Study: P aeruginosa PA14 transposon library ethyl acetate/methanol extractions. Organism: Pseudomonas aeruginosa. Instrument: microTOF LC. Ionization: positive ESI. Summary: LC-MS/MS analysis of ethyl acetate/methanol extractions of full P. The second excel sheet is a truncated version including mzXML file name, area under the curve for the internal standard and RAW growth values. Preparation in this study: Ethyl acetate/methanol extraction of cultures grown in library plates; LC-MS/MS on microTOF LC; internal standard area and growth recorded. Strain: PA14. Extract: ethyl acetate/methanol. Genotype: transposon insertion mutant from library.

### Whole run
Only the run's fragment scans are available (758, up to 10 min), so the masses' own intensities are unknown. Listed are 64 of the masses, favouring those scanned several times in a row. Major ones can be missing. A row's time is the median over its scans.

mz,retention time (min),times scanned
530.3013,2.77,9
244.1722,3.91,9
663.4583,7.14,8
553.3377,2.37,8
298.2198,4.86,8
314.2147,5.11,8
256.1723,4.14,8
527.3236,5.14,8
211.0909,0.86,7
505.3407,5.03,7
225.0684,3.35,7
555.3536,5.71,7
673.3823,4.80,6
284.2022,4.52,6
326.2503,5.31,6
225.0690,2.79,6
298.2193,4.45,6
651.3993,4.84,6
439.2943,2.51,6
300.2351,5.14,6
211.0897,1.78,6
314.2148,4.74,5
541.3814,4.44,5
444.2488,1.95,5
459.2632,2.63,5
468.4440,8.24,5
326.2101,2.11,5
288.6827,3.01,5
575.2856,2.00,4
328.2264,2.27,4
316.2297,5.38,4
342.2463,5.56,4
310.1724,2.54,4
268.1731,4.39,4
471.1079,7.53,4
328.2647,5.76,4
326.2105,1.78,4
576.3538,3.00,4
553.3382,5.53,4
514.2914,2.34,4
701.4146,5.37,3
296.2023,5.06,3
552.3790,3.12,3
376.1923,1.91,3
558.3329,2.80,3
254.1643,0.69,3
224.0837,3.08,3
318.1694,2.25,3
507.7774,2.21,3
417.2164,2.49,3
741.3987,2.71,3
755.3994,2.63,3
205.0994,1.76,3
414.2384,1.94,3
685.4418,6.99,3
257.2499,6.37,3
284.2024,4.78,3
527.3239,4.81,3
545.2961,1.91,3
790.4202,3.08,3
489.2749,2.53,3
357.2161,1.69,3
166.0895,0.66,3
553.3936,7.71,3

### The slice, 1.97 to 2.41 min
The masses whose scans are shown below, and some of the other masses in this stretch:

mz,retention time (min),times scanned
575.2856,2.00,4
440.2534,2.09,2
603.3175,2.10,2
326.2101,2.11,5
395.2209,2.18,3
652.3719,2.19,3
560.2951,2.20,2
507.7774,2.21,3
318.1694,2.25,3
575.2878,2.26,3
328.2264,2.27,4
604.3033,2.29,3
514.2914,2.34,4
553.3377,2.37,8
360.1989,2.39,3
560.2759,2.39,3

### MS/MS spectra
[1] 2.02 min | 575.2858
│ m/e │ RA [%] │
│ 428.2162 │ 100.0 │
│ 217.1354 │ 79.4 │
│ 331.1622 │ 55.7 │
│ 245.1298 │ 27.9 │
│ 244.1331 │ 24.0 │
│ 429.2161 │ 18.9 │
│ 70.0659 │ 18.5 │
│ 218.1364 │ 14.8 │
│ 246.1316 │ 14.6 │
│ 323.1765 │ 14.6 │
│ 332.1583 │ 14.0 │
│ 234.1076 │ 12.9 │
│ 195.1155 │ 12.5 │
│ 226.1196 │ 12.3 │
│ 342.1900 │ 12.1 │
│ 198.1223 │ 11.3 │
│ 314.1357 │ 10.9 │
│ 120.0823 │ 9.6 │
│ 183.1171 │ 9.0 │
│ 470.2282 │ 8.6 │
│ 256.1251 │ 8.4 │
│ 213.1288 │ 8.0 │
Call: Tentatively NC(=O)CCC(NC(=O)C1CCCN1C(=O)C1CCCN1C(=O)C(N)Cc1ccccc1)C(=O)NC(CO)C(=O)O or a related isomer (C27H38N6O8, [M+H]+). Likely class: Polypeptides. This scan alone may not settle the call.
Peak formulas, by exact mass: 70.0659: C4H8N+; 120.0823: C8H10N+; 183.1171: C14H15+; 195.1155: C15H15+; 217.1354: C13H17N2O+; 226.1196: C10H16N3O3+; 234.1076: C8H16N3O5+; 244.1331: C15H18NO2+; 246.1316: C11H20NO5+; 256.1251: C6H18N5O6+

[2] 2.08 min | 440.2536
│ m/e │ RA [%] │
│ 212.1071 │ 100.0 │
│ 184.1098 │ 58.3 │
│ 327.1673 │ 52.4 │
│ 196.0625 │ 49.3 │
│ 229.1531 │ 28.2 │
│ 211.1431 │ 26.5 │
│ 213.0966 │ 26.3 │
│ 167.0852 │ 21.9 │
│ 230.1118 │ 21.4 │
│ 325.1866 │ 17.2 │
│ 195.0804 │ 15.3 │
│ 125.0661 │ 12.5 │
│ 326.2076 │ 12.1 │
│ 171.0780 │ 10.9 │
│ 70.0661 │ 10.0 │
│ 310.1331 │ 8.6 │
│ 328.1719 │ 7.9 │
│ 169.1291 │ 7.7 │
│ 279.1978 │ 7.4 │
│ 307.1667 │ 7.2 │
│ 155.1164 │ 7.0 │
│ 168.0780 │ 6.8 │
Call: Likely formula C20H33N5O6 ([M+H]+, ion C20H34N5O6+). This scan alone may not settle the call.
Peak formulas, by exact mass: 70.0661: C4H8N+; 167.0852: C13H11+; 171.0780: C7H11N2O3+; 195.0804: C14H11O+; 211.1431: C11H19N2O2+; 212.1071: C14H14NO+; 213.0966: C8H13N4O3+; 229.1531: C11H21N2O3+; 279.1978: C17H27O3+; 307.1667: C16H23N2O4+; 325.1866: C15H25N4O4+; 326.2076: C16H28N3O4+

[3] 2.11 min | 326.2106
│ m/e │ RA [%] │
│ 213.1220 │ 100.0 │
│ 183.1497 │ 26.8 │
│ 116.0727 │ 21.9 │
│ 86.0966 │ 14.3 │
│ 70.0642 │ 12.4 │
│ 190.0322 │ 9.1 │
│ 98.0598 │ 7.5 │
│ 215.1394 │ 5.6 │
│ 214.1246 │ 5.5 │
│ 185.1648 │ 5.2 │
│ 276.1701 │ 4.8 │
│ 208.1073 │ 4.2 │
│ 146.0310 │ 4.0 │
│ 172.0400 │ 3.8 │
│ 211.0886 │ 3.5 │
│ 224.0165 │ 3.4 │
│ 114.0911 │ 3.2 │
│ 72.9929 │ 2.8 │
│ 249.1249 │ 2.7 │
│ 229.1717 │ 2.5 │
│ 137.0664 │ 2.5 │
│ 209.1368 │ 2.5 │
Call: Tentative composition C16H28N3O4+. This scan alone may not settle the call.
Structure candidates for C16H27N3O4 [M+H]+, most likely first: Ile-Pro-Pro, CCC(C)C(N)C(=O)N1CCCC1C(=O)N1CCCC1C(=O)O 22%; Leu-Pro-Pro, CC(C)CC(N)C(=O)N1CCCC1C(=O)N1CCCC1C(=O)O 21%; Pro-Ile-Pro, CCC(C)C(NC(=O)C1CCCN1)C(=O)N1CCCC1C(=O)O 3%; not listed 54%
Peak formulas, by exact mass: 70.0642: C4H8N+; 86.0966: C5H12N+; 98.0598: C5H8NO+; 183.1497: C10H19N2O+; 185.1648: C10H21N2O+; 208.1073: C10H14N3O2+; 213.1220: C10H17N2O3+; 215.1394: C10H19N2O3+; 276.1701: C15H22N3O2+

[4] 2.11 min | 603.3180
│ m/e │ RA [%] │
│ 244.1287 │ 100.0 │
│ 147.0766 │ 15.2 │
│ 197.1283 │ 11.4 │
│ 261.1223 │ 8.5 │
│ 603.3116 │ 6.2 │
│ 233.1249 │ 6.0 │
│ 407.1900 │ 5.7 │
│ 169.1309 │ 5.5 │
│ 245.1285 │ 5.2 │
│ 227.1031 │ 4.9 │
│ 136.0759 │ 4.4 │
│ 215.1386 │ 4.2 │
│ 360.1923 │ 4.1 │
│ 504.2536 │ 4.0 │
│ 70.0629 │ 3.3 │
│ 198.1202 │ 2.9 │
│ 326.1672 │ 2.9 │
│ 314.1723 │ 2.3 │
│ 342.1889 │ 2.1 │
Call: Likely CC(C)C(N)C(=O)N1CCCC1C(=O)NC(Cc1ccc(O)cc1)C(=O)N1CCCC1C(=O)NC(CCC(N)=O)C(=O)O or a close isomer (C29H42N6O8, [M+H]+). Likely class: Polypeptides.
Peak formulas, by exact mass: 136.0759: C8H10NO+; 147.0766: C5H11N2O3+; 197.1283: C10H17N2O2+; 215.1386: C10H19N2O3+; 233.1249: C8H17N4O4+; 244.1287: C10H18N3O4+; 245.1285: C14H17N2O2+; 603.3116: C29H43N6O8+ (precursor)

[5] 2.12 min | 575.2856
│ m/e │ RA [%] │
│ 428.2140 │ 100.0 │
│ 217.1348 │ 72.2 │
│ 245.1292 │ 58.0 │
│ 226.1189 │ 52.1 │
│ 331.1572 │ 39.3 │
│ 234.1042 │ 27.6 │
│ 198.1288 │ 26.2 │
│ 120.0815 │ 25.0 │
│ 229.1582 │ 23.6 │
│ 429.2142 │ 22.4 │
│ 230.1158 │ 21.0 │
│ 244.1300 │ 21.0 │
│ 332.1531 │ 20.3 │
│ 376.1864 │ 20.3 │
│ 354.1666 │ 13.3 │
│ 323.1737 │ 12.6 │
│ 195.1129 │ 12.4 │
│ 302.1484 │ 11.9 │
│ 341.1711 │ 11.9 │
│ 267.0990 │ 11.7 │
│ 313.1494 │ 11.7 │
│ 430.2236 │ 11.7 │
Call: Tentatively NC(=O)CCC(NC(=O)C1CCCN1C(=O)C1CCCN1C(=O)C(N)Cc1ccccc1)C(=O)NC(CO)C(=O)O or a related isomer (C27H38N6O8, [M+H]+). Likely class: Polypeptides. This scan alone may not settle the call.
Peak formulas, by exact mass: 120.0815: C8H10N+; 195.1129: C10H15N2O2+; 198.1288: C14H16N+; 217.1348: C13H17N2O+; 226.1189: C10H16N3O3+; 229.1582: C16H21O+; 234.1042: C15H12N3+; 244.1300: C10H18N3O4+; 245.1292: C14H17N2O2+

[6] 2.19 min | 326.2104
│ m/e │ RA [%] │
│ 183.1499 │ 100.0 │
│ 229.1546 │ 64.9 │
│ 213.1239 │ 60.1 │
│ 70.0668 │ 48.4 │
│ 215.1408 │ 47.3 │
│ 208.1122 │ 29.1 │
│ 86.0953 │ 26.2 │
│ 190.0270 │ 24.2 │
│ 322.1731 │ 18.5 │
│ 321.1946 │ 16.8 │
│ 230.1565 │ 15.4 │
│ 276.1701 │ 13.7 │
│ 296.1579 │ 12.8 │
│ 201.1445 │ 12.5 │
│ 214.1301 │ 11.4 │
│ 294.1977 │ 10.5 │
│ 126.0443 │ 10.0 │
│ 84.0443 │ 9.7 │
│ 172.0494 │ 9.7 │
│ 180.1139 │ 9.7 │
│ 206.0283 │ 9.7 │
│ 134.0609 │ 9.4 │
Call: Tentative composition C16H28N3O4+.
Structure candidates for C16H27N3O4 [M+H]+, most likely first: Ile-Pro-Pro, CCC(C)C(N)C(=O)N1CCCC1C(=O)N1CCCC1C(=O)O 32%; Leu-Pro-Pro, CC(C)CC(N)C(=O)N1CCCC1C(=O)N1CCCC1C(=O)O 8%; Pro-Ile-Pro, CCC(C)C(NC(=O)C1CCCN1)C(=O)N1CCCC1C(=O)O 5%; not listed 55%
Peak formulas, by exact mass: 70.0668: C4H8N+; 84.0443: C4H6NO+; 86.0953: C5H12N+; 134.0609: C8H8NO+; 172.0494: C9H6N3O+; 180.1139: C9H14N3O+; 183.1499: C10H19N2O+; 208.1122: C15H14N+; 213.1239: C10H17N2O3+; 229.1546: C11H21N2O3+ (C5H7NO lost); 276.1701: C15H22N3O2+; 296.1579: C14H22N3O4+ (C2H6 lost)

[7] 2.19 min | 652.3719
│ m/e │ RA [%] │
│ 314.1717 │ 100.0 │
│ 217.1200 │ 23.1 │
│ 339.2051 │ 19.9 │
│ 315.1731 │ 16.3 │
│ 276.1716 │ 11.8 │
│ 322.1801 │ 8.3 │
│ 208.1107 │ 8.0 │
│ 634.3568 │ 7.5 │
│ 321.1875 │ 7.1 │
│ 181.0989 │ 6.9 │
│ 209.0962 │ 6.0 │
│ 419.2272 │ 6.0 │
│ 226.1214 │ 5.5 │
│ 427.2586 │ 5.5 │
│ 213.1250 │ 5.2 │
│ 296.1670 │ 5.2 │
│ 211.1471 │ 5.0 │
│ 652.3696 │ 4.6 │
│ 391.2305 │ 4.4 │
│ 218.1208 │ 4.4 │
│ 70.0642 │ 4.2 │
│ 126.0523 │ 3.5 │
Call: Likely formula C30H49N7O9 ([M+H]+, ion C30H50N7O9+). Likely class: Polypeptides.
Structure candidates for C30H49N7O9 [M+H]+, most likely first: CC(C)CC(NC(=O)C1CCCN1C(=O)C(N)CCC(N)=O)C(=O)N1CCCC1C(=O)N1CCCC1C(=O)NC(C(=O)O)C(C)O (in silico) 13%; not listed 87%
Peak formulas, by exact mass: 70.0642: C4H8N+; 181.0989: C9H13N2O2+; 208.1107: C15H14N+; 209.0962: C15H13O+; 211.1471: C16H19+; 226.1214: C15H16NO+; 634.3568: C30H48N7O8+ (H2O lost); 652.3696: C30H50N7O9+ (precursor)

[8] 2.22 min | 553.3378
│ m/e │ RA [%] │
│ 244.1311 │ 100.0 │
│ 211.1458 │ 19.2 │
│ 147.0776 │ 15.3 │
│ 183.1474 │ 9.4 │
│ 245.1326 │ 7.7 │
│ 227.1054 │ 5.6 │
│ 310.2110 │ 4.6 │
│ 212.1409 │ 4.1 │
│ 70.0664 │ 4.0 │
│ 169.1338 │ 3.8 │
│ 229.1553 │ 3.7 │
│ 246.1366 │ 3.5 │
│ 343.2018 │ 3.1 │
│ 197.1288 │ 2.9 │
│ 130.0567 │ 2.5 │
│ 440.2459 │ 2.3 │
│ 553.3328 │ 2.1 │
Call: Tentatively CC(C)CC(N)C(=O)N1CCCC1C(=O)NC(C(=O)N1CCCC1C(=O)NC(CCC(N)=O)C(=O)O)C(C)C or a related isomer (C26H44N6O7, [M+H]+).
Peak formulas, by exact mass: 70.0664: C4H8N+; 147.0776: C5H11N2O3+; 553.3328: C26H45N6O7+ (precursor)

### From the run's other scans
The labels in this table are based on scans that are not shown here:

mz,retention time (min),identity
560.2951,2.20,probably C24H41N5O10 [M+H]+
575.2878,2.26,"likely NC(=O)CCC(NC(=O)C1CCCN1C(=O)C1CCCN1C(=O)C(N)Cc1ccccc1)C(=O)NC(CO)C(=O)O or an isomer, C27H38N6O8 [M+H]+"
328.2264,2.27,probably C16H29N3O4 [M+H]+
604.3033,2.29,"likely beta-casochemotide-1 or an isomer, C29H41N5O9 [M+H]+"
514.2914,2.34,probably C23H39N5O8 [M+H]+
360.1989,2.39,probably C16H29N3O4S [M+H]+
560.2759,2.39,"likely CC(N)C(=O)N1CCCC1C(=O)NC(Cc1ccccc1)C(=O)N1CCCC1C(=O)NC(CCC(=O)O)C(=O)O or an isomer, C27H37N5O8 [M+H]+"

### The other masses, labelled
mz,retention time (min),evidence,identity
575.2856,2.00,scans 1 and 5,"tentatively NC(=O)CCC(NC(=O)C1CCCN1C(=O)C1CCCN1C(=O)C(N)Cc1ccccc1)C(=O)NC(CO)C(=O)O or an isomer, C27H38N6O8 [M+H]+"
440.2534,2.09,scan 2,probably C20H33N5O6 [M+H]+
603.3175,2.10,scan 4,"likely CC(C)C(N)C(=O)N1CCCC1C(=O)NC(Cc1ccc(O)cc1)C(=O)N1CCCC1C(=O)NC(CCC(N)=O)C(=O)O or an isomer, C29H42N6O8 [M+H]+"
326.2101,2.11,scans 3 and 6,tentatively C16H28N3O4+
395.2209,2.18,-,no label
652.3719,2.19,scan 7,probably C30H49N7O9 [M+H]+
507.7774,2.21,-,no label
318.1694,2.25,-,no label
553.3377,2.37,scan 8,"tentatively CC(C)CC(N)C(=O)N1CCCC1C(=O)NC(C(=O)N1CCCC1C(=O)NC(CCC(N)=O)C(=O)O)C(C)C or an isomer, C26H44N6O7 [M+H]+"